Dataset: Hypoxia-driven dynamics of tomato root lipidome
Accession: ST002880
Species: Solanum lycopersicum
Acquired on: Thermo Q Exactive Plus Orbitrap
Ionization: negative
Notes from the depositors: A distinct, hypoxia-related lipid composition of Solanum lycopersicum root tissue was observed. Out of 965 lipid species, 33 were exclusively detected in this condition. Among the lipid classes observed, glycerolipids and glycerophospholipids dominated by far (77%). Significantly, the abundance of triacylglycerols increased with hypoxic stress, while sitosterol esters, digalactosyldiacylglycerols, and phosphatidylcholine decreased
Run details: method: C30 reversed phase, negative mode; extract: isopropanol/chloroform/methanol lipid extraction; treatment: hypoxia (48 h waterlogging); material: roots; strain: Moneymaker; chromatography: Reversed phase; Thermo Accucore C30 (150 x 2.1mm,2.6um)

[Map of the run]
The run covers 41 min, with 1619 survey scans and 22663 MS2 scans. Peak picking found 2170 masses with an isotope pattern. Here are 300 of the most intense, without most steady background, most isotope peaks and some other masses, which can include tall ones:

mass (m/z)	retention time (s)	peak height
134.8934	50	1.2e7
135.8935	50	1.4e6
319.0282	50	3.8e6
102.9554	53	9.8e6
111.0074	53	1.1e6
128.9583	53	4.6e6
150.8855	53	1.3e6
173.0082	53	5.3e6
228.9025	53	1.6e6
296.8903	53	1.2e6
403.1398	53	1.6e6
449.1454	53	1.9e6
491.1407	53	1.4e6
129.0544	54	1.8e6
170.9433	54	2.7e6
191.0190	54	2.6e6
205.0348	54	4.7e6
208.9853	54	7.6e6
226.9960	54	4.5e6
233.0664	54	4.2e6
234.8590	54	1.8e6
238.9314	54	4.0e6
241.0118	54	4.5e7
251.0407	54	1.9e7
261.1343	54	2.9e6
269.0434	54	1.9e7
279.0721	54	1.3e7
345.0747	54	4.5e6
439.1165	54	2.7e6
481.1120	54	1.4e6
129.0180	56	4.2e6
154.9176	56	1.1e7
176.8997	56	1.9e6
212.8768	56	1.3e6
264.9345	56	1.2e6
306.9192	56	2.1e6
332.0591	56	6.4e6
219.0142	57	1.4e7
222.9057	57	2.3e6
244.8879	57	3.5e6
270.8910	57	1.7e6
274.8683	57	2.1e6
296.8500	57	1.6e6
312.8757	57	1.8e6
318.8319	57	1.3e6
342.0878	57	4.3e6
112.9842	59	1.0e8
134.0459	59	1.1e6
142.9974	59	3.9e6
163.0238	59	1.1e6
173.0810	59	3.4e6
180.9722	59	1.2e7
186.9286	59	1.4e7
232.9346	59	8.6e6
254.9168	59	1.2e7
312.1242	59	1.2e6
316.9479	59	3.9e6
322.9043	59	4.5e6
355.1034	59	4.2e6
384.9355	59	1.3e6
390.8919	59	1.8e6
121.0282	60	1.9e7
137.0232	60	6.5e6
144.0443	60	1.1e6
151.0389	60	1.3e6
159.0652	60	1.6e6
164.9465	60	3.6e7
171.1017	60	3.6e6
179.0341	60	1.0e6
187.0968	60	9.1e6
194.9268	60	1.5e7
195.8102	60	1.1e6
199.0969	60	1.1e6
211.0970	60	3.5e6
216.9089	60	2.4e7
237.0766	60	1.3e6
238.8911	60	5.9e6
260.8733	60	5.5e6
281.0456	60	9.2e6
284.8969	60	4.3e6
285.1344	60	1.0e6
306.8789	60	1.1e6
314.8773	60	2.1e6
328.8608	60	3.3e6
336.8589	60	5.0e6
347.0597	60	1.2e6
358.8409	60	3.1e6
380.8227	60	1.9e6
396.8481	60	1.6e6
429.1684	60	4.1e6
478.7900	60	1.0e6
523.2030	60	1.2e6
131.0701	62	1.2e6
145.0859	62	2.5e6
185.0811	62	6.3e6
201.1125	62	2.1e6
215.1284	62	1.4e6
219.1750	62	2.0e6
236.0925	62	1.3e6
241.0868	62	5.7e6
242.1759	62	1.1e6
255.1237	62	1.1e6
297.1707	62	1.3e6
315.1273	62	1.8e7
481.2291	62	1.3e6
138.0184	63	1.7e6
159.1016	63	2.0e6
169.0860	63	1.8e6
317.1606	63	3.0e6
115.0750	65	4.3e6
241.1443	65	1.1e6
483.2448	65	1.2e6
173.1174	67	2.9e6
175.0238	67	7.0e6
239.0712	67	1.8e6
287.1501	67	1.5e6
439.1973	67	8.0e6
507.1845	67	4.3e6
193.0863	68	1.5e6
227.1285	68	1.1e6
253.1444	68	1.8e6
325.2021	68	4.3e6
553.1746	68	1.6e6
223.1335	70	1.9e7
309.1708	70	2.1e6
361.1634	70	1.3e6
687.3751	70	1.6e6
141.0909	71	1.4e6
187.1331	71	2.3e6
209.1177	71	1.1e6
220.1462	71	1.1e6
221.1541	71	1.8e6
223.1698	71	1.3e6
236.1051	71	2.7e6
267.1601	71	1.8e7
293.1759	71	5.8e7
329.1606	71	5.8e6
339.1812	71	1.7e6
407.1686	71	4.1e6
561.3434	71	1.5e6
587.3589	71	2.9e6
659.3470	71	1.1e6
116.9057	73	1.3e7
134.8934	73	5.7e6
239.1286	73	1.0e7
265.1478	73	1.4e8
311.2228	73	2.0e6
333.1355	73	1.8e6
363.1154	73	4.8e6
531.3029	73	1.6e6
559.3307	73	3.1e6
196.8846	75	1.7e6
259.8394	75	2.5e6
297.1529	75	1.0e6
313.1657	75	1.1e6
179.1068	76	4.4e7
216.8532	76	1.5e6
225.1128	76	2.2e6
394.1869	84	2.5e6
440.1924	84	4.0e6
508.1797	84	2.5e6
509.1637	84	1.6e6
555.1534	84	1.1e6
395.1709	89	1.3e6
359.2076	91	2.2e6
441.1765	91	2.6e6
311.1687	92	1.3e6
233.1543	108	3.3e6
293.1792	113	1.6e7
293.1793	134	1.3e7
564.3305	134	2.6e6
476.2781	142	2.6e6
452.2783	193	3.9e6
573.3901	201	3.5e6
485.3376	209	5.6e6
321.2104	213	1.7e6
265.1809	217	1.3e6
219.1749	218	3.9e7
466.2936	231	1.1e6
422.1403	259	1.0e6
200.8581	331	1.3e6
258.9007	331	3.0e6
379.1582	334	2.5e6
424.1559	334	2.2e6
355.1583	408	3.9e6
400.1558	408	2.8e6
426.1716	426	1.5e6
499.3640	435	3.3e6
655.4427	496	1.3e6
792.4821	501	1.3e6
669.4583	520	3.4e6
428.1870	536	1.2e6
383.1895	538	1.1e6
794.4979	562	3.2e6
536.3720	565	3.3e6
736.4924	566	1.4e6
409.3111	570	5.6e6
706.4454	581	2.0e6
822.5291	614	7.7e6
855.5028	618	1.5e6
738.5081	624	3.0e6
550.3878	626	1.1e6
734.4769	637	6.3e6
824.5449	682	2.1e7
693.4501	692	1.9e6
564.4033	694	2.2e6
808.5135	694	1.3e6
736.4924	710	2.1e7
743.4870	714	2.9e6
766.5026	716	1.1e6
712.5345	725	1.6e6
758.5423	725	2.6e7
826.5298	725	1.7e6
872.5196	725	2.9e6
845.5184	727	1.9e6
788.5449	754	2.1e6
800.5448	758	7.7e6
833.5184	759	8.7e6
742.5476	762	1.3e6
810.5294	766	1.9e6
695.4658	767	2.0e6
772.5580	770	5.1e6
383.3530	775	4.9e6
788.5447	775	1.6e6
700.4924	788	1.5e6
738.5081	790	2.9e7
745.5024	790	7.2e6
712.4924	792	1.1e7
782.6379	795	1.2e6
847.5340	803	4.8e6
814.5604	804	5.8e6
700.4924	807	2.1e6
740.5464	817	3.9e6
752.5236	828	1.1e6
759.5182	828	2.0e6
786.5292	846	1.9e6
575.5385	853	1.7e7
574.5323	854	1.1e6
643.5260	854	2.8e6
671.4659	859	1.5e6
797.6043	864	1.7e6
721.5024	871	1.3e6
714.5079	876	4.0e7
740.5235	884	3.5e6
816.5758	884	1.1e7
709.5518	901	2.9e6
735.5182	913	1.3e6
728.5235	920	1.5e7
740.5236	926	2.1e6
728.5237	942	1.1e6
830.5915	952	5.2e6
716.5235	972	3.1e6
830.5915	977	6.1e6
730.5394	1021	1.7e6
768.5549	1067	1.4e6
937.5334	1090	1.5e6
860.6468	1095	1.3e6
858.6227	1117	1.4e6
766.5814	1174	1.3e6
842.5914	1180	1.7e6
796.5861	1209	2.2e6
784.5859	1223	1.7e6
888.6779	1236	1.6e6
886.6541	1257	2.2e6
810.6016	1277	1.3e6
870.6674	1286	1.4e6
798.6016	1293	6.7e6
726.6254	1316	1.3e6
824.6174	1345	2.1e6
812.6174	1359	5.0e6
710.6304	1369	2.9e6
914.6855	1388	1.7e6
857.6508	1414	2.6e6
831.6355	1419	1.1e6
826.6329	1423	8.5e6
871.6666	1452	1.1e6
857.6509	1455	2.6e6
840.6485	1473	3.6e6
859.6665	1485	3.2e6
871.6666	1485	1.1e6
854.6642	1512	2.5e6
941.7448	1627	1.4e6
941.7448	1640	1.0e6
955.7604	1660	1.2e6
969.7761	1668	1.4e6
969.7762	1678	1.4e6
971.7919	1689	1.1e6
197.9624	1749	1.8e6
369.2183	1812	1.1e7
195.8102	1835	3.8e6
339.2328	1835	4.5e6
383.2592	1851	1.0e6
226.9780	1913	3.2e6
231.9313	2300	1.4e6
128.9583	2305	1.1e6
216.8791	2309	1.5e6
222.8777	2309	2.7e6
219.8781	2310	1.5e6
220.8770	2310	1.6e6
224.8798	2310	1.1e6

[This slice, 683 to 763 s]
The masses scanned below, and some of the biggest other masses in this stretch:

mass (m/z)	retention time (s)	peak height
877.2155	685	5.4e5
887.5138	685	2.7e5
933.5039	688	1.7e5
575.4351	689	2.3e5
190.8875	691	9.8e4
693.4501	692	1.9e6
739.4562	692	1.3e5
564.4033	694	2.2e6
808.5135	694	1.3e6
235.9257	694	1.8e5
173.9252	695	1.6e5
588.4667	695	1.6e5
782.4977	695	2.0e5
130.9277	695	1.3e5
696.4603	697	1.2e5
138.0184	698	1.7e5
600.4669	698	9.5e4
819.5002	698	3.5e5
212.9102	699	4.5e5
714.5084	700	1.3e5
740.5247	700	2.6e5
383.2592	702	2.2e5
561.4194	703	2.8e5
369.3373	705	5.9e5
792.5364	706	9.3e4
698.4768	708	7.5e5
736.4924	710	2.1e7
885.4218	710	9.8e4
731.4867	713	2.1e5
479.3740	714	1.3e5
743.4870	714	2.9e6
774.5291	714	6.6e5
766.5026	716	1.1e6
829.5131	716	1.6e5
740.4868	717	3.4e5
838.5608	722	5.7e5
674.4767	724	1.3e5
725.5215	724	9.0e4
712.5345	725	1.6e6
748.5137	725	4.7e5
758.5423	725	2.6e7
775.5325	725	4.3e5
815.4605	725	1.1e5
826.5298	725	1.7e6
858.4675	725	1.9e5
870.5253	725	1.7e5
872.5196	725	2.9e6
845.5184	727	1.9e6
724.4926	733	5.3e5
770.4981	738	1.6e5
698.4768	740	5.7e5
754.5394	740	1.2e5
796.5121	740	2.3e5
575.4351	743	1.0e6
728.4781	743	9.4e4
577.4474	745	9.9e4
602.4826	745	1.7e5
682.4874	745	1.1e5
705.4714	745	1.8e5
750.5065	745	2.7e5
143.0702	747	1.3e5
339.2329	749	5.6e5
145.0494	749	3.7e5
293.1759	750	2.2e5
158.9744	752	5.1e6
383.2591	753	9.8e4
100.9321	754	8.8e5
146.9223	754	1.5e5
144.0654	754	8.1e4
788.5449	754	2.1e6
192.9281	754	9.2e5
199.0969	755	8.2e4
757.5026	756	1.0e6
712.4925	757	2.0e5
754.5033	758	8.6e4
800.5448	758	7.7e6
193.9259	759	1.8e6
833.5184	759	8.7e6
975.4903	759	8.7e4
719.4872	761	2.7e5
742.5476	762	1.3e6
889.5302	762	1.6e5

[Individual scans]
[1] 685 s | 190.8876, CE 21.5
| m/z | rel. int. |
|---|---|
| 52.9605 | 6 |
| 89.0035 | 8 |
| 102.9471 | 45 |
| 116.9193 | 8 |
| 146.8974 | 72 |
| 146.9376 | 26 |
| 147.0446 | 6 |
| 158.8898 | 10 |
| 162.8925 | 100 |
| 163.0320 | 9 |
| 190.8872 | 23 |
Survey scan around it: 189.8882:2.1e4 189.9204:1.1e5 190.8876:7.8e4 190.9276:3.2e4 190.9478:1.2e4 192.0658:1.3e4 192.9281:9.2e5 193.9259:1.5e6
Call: Reads as inorganic or metal-containing ion. Confidence 0.80.

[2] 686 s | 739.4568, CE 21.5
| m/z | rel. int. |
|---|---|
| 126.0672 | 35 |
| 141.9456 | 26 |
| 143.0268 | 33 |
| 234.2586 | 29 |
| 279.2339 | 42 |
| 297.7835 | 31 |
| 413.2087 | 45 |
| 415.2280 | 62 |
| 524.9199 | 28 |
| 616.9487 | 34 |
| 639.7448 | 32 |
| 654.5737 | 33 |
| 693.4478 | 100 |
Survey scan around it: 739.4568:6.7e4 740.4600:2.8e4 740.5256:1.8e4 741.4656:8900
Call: The ion is C40H68O10P-. This scan alone may not settle the call.

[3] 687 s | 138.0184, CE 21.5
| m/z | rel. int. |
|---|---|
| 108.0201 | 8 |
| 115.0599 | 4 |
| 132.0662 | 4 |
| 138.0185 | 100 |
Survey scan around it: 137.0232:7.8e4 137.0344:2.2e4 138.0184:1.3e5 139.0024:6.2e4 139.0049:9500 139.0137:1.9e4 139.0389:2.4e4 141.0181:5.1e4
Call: Reads as inorganic or metal-containing ion. This scan alone may not settle the call. Confidence 0.78.

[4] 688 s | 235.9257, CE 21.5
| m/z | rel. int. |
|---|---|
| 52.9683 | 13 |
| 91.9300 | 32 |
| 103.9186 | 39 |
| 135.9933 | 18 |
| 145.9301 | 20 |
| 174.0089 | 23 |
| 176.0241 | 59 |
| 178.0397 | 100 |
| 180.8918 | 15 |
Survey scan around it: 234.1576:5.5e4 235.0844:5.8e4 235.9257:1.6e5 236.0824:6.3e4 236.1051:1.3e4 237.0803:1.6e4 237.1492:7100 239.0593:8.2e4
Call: Reads as inorganic or metal-containing ion. This scan alone may not settle the call. Confidence 0.78.

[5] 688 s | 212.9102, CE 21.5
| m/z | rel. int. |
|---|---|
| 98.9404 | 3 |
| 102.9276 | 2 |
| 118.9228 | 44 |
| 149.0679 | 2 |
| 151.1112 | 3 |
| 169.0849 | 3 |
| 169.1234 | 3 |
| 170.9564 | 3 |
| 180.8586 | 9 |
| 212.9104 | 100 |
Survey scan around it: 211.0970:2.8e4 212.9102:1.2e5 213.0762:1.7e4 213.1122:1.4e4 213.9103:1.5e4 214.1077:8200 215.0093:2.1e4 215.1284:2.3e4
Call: Reads as inorganic or metal-containing ion. Confidence 0.80.

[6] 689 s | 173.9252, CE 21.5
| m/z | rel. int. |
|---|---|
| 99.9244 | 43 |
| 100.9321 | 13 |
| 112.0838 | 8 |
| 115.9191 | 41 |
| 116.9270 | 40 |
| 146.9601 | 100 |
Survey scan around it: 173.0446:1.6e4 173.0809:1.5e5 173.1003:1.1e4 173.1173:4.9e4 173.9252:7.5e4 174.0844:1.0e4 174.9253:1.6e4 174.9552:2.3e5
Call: Reads as inorganic or metal-containing ion. Confidence 0.80.

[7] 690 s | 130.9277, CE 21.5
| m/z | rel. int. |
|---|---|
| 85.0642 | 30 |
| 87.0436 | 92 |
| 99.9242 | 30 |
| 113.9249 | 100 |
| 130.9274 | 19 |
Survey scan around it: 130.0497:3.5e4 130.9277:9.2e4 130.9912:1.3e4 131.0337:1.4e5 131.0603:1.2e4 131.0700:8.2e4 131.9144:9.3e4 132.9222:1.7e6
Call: Reads as inorganic or metal-containing ion. This scan alone may not settle the call. Confidence 0.78. The spectrum may be mixed.

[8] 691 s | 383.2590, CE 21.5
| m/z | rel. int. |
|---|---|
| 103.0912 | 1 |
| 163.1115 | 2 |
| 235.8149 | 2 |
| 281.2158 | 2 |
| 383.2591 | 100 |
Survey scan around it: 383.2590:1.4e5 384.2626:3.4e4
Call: Tentative composition C25H35O3-. This scan alone may not settle the call.

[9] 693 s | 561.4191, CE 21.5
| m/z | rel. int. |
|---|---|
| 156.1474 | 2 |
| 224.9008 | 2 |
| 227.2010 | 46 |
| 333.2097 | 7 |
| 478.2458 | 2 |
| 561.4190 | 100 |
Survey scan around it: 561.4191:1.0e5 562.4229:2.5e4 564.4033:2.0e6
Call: Tentative composition C31H61O6S-. This scan alone may not settle the call. Confidence 0.70.
Peak formulas, by exact mass:
- 561.4190 = precursor
- 333.2097 = C17H33O4S-
- 227.2010 = C14H27O2-

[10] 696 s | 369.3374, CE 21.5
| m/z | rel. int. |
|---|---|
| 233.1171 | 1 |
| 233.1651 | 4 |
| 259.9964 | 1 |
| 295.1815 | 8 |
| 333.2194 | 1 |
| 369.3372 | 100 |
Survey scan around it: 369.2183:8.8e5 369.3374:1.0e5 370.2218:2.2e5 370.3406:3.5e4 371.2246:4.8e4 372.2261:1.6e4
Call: The ion is C23H45O3-. This scan alone may not settle the call. The spectrum may be mixed.

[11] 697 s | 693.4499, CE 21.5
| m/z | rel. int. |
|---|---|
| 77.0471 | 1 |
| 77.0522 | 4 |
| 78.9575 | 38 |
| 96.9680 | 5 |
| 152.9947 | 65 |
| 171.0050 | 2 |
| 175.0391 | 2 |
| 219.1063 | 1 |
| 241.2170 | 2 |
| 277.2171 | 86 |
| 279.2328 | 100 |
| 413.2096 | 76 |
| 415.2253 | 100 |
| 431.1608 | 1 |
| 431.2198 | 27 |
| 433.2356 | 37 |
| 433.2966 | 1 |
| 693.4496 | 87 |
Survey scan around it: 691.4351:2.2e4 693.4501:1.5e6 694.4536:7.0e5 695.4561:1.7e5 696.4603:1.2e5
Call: Fragments are those of a phosphatidic acid. Mass fits PA 18:2_18:3, C39H67O8P, as [M-H]-.
Peak formulas, by exact mass:
- 693.4496 = precursor
- 433.2356 = C21H38O7P-
- 431.2198 = C21H36O7P-
- 415.2253 = C21H36O6P-
- 413.2096 = C21H34O6P-
- 279.2328 = C18H31O2-
- 277.2171 = C18H29O2-

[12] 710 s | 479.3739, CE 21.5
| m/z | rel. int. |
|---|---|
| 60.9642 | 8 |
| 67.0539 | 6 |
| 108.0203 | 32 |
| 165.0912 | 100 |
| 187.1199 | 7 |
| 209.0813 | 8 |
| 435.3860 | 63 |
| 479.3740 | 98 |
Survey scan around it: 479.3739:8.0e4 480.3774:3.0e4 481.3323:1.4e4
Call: The ion is C29H51O5-. Confidence 0.99.
Peak formulas, by exact mass:
- 479.3740 = precursor
- 209.0813 = C11H13O4-
- 165.0912 = C10H13O2-

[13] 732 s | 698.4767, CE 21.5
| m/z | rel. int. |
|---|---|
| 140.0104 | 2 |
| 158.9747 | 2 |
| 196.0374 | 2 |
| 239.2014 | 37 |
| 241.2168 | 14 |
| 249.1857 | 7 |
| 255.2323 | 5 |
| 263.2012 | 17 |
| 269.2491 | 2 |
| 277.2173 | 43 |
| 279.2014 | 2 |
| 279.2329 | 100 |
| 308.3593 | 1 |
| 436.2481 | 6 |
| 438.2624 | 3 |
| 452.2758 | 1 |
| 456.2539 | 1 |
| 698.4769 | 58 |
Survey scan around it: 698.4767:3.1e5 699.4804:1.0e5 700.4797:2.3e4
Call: PE 33:3, C38H70NO8P, [M-H]-; phosphatidylethanolamine by its class-specific fragments.
Peak formulas, by exact mass:
- 698.4769 = precursor
- 279.2329 = C18H31O2-
- 277.2173 = C18H29O2-
- 263.2012 = C17H27O2-
- 255.2323 = C16H31O2-
- 249.1857 = C16H25O2-
- 241.2168 = C15H29O2-
- 239.2014 = C15H27O2-

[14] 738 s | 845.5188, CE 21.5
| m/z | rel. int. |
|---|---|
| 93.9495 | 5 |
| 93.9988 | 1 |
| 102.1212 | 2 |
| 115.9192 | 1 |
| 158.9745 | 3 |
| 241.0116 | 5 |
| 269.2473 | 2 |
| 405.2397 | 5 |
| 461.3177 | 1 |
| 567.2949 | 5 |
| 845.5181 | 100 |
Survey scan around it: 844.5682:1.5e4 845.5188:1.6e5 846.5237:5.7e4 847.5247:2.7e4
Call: Lipid PI 35:3 (C44H79O13P, [M-H]-); chains and positions are not fixed. Confidence 0.93.
Peak formulas, by exact mass:
- 845.5181 = precursor
- 567.2949 = C26H48O11P-
- 461.3177 = C28H46O3P-
- 405.2397 = C20H38O6P-
- 241.0116 = C6H10O8P-

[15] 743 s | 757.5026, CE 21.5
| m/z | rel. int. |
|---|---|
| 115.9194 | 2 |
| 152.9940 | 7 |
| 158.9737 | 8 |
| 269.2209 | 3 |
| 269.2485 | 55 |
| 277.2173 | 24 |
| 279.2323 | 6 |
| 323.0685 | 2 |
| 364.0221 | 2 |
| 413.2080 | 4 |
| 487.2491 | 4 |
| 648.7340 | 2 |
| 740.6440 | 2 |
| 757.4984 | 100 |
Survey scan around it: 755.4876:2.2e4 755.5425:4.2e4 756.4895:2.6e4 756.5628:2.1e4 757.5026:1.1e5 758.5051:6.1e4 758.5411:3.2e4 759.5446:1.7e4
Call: Ion C41H74O10P-, likely [M-H]- of C41H75O10P; structure open. Confidence 0.99.
Peak formulas, by exact mass:
- 757.4984 = precursor
- 279.2323 = C18H31O2-
- 277.2173 = C18H29O2-
- 269.2485 = C17H33O2-

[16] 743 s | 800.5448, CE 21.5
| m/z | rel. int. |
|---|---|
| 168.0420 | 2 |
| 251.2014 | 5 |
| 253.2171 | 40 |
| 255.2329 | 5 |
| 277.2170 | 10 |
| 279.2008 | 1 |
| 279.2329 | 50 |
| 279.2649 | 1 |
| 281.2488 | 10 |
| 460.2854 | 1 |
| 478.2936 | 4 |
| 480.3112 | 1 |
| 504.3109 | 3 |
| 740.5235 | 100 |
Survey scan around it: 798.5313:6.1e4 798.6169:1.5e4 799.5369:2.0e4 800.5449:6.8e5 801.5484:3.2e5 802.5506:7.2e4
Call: Fragments are those of a phosphatidylcholine. Mass fits PC 16:1_18:2, C42H78NO8P, as [M+HCOO]-.
Peak formulas, by exact mass:
- 740.5235 = C41H75NO8P-
- 478.2936 = C23H45NO7P-
- 281.2488 = C18H33O2-
- 279.2329 = C18H31O2-
- 277.2170 = C18H29O2-
- 255.2329 = C16H31O2-
- 253.2171 = C16H29O2-
- 251.2014 = C16H27O2-

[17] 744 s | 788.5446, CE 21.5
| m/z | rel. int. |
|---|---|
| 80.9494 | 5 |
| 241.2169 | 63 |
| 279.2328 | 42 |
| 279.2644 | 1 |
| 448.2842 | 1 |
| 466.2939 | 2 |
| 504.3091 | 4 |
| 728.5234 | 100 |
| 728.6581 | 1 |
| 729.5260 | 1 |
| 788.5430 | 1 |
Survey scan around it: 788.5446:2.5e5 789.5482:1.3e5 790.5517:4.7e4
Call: phosphatidylcholine; PC 15:0_18:2; C41H78NO8P; [M+HCOO]-.
Peak formulas, by exact mass:
- 788.5430 = precursor
- 728.5234 = C40H75NO8P-
- 279.2328 = C18H31O2-
- 241.2169 = C15H29O2-

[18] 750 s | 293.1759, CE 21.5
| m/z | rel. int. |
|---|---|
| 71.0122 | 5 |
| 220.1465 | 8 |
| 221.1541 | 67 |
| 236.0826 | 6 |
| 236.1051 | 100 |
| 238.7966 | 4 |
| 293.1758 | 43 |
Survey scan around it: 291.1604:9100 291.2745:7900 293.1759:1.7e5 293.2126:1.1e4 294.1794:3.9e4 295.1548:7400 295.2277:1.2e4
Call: The ion is C17H25O4-. Confidence 1.00.
Peak formulas, by exact mass:
- 293.1758 = precursor
- 236.1051 = C13H16O4-•
- 221.1541 = C14H21O2-

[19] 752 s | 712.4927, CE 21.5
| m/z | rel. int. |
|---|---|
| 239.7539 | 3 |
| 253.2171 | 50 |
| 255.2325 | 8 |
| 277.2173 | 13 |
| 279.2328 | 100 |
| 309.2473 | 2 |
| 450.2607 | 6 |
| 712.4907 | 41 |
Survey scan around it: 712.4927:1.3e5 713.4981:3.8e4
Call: Ion C39H71NO8P-, likely [M-H]- of C39H72NO8P; structure open. Confidence 0.99.
Peak formulas, by exact mass:
- 712.4907 = precursor
- 279.2328 = C18H31O2-
- 277.2173 = C18H29O2-
- 255.2325 = C16H31O2-
- 253.2171 = C16H29O2-

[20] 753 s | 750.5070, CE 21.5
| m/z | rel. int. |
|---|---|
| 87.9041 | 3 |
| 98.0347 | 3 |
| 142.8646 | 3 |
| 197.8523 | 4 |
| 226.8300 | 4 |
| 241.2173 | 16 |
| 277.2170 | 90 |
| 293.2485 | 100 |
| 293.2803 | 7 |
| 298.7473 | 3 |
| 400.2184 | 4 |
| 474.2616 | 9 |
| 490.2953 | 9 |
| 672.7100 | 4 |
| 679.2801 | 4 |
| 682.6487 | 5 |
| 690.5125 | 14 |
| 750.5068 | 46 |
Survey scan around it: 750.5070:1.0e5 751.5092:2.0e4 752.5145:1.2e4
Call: Ion C42H73NO8P-, likely [M-H]- of C42H74NO8P; structure open. Confidence 0.98. Likely class: Glycerophospholipids.
Peak formulas, by exact mass:
- 750.5068 = precursor
- 474.2616 = C23H41NO7P-
- 293.2485 = C19H33O2-
- 277.2170 = C18H29O2-
- 241.2173 = C15H29O2-

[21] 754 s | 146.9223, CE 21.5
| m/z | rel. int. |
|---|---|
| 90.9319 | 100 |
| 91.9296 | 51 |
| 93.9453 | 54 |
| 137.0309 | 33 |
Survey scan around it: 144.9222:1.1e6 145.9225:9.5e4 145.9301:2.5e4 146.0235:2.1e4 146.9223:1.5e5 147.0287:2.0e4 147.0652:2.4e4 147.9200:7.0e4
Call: Reads as inorganic or metal-containing ion. Confidence 0.80.

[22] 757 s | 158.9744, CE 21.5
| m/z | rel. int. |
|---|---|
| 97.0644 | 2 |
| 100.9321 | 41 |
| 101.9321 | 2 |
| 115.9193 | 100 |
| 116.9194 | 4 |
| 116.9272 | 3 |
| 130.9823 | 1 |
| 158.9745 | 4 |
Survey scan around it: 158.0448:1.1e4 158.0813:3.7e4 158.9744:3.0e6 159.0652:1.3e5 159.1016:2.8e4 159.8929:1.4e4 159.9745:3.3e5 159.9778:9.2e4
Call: Reads as inorganic or metal-containing ion. Confidence 0.80.

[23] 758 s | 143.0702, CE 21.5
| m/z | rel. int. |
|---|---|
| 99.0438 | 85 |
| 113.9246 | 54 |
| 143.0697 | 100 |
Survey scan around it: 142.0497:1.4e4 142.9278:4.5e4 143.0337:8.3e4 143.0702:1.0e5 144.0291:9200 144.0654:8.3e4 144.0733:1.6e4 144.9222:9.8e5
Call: Reads as inorganic or metal-containing ion. This scan alone may not settle the call. Confidence 0.78. The spectrum may be mixed.

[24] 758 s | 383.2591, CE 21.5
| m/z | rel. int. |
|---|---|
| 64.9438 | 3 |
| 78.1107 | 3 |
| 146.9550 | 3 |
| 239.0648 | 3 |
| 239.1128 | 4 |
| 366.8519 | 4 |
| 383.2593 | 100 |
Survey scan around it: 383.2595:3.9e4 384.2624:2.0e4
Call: The ion is C25H35O3-. This scan alone may not settle the call.

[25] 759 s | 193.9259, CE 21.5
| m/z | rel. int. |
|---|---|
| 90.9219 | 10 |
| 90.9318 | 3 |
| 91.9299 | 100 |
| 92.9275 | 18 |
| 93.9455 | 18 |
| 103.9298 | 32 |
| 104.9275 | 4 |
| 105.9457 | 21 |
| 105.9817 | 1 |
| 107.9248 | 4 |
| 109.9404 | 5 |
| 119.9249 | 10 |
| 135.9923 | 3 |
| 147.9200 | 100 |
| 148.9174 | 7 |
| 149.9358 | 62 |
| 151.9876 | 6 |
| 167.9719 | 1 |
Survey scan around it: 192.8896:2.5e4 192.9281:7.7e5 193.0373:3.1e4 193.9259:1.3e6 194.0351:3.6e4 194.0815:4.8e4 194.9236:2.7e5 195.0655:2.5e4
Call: Reads as inorganic or metal-containing ion. Confidence 0.80.

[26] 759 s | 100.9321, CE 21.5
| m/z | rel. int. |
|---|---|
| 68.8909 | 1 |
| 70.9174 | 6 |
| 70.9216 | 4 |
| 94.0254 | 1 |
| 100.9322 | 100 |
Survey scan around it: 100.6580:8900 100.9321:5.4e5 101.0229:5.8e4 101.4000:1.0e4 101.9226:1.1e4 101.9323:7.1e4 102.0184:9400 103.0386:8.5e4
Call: Reads as inorganic or metal-containing ion. Confidence 0.65.

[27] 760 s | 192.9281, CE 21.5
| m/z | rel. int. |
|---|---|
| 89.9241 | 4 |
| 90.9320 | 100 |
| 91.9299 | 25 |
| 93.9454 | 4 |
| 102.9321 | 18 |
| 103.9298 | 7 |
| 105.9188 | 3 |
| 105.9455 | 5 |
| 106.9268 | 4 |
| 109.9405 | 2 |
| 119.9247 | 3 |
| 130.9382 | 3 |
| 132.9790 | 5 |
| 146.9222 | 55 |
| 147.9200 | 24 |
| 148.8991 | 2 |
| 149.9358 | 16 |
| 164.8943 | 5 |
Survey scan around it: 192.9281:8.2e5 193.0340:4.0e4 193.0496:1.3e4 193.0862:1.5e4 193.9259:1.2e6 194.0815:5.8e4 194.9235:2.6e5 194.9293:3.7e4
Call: Reads as inorganic or metal-containing ion. Confidence 0.80.

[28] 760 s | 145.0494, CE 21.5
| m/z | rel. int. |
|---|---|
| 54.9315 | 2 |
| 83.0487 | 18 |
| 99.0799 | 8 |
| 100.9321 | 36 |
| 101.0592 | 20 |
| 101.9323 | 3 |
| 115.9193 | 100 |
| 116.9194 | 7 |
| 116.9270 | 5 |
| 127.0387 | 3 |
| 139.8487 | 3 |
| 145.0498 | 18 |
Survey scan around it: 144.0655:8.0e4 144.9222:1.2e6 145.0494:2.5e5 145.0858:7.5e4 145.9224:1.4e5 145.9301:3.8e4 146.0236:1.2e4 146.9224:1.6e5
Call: Reads as inorganic or metal-containing ion. This scan alone may not settle the call. Confidence 0.78. The spectrum may be mixed.

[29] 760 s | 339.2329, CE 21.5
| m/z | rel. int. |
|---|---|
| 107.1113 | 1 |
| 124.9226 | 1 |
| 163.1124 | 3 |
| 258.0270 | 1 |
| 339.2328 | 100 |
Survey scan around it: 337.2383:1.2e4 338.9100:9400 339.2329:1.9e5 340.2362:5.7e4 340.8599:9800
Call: [M-H]- of C23H32O2; a weak lead is 2,2`-Methylenebis(6-tert-butyl-p-cresol), Cc1cc(Cc2cc(C)cc(C(C)(C)C)c2O)c(O)c(C(C)(C)C)c1 or something close to it. Confidence 0.52. Likely class: Benzene and substituted derivatives.
Chance of each structure for C23H32O2 [M-H]-:
- 2,2`-Methylenebis(6-tert-butyl-p-cresol), Cc1cc(Cc2cc(C)cc(C(C)(C)C)c2O)c(O)c(C(C)(C)C)c1, p=0.41
- Cc1ccc(Cc2ccc(C)c(C(C)(C)C)c2O)c(O)c1C(C)(C)C, p=0.05
- Cc1cc(O)c(C(C)(C)C)cc1Cc1cc(C(C)(C)C)c(O)cc1C, p=0.03
- something else, p=0.51
Peak formulas, by exact mass:
- 339.2328 = precursor
- 163.1124 = C11H15O-

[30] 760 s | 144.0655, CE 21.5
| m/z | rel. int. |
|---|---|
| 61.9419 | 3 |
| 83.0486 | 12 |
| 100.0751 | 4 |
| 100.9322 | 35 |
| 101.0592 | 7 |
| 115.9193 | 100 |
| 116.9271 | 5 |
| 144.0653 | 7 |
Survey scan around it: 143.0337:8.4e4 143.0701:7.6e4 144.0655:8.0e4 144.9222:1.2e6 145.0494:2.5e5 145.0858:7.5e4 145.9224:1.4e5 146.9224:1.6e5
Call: Reads as inorganic or metal-containing ion. Confidence 0.80.

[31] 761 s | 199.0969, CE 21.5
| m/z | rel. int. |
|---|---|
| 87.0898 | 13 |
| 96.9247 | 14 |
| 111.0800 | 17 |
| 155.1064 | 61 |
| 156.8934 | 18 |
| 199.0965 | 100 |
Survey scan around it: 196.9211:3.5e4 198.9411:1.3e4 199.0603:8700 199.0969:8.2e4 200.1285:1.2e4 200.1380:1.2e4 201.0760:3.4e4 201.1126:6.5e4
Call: Tentative composition C10H15O4-. May be an in-source fragment.

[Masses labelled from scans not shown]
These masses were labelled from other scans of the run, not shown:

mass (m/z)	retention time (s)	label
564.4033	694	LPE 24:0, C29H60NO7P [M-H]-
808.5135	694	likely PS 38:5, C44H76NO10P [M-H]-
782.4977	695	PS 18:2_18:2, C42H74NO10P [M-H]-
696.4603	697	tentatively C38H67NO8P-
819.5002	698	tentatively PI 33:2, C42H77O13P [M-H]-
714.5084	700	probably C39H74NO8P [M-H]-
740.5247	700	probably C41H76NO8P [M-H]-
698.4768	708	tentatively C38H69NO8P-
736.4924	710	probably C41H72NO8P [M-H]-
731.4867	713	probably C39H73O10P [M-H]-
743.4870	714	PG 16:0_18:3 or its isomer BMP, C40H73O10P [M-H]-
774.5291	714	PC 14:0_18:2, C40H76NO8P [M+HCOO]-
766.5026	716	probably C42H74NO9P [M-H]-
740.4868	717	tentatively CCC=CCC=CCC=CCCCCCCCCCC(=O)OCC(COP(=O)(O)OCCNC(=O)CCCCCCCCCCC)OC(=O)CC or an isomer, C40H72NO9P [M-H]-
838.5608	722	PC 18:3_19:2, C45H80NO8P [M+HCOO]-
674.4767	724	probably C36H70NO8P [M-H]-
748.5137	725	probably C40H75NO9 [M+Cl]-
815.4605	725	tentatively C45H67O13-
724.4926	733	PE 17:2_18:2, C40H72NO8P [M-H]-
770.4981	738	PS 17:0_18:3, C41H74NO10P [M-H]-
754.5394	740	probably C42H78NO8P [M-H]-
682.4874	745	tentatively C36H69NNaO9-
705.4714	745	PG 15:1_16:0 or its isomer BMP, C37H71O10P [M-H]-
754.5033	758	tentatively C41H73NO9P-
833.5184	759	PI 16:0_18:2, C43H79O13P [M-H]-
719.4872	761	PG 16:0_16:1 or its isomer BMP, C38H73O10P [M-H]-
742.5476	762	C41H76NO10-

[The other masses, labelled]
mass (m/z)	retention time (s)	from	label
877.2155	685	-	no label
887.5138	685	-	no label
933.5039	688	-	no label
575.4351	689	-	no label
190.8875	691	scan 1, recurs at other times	probably an inorganic or metal-containing ion (perhaps background, or a peak's tail)
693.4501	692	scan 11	PA 18:2_18:3, C39H67O8P [M-H]-
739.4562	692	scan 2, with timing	probably [M+HCOO]- of the molecule that gives 693.4501 (PA 18:2_18:3)
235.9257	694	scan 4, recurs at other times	probably an inorganic or metal-containing ion (perhaps background, or a peak's tail)
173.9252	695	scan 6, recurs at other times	probably an inorganic or metal-containing ion (perhaps background, or a peak's tail)
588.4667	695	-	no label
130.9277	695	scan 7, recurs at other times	probably an inorganic or metal-containing ion (perhaps background, or a peak's tail)
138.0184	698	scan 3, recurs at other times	probably an inorganic or metal-containing ion (perhaps background, or a peak's tail)
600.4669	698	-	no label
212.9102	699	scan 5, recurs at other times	probably an inorganic or metal-containing ion (perhaps background, or a peak's tail)
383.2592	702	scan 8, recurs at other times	tentatively C25H35O3- (perhaps background, or a peak's tail)
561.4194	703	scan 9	tentatively C31H61O6S-
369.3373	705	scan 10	probably C23H45O3- (the spectrum may be mixed)
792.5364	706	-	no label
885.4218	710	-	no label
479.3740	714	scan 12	C29H51O5-
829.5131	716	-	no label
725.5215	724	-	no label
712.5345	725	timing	probably [M-H]- of the molecule that gives 748.5137 (C40H75NO9)
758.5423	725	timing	probably [M+HCOO]- of the molecule that gives 748.5137 (C40H75NO9)
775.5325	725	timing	probably [M+NO3]- of the molecule that gives 748.5137 (C40H75NO9)
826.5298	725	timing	probably [M+CF3COO]- of the molecule that gives 748.5137 (C40H75NO9)
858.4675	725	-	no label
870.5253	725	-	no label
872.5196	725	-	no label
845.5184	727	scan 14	PI 35:3, C44H79O13P [M-H]-
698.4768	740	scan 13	PE 33:3, C38H70NO8P [M-H]-
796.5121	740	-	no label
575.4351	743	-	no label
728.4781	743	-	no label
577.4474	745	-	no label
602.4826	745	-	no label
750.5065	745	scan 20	probably C42H74NO8P [M-H]-
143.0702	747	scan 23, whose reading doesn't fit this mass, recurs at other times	no label (perhaps background, or a peak's tail)
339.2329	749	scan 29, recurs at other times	tentatively 2,2`-Methylenebis(6-tert-butyl-p-cresol) or an isomer, C23H32O2 [M-H]-, usually a lab contaminant (perhaps background, or a peak's tail)
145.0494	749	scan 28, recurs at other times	probably an inorganic or metal-containing ion (perhaps background, or a peak's tail)
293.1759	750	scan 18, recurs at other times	C17H25O4- (perhaps background, or a peak's tail)
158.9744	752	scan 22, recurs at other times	probably an inorganic or metal-containing ion (perhaps background, or a peak's tail)
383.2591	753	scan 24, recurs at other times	probably C25H35O3- (perhaps background, or a peak's tail)
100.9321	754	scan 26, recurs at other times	probably an inorganic or metal-containing ion (perhaps background, or a peak's tail)
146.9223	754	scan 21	probably an inorganic or metal-containing ion
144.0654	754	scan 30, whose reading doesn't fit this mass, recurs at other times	no label (perhaps background, or a peak's tail)
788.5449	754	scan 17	PC 15:0_18:2, C41H78NO8P [M+HCOO]-
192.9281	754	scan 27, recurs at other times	probably an inorganic or metal-containing ion (perhaps background, or a peak's tail)
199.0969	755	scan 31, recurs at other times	tentatively C10H15O4- (perhaps background, or a peak's tail)
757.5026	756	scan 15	probably C41H75O10P [M-H]-
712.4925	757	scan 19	probably C39H72NO8P [M-H]-
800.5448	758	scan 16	PC 16:1_18:2, C42H78NO8P [M+HCOO]-
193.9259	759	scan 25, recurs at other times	probably an inorganic or metal-containing ion (perhaps background, or a peak's tail)
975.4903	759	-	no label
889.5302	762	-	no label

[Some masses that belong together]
- At 692 s, 2 masses probably come from one molecule, PA 18:2_18:3 (C39H67O8P): 693.4501 [M-H]- and 739.4562 [M+HCOO]-.
- At 725 s, 5 masses probably come from one molecule, C40H75NO9: 748.5137 [M+Cl]-, 712.5345 [M-H]-, 758.5423 [M+HCOO]-, 775.5325 [M+NO3]- and 826.5298 [M+CF3COO]-.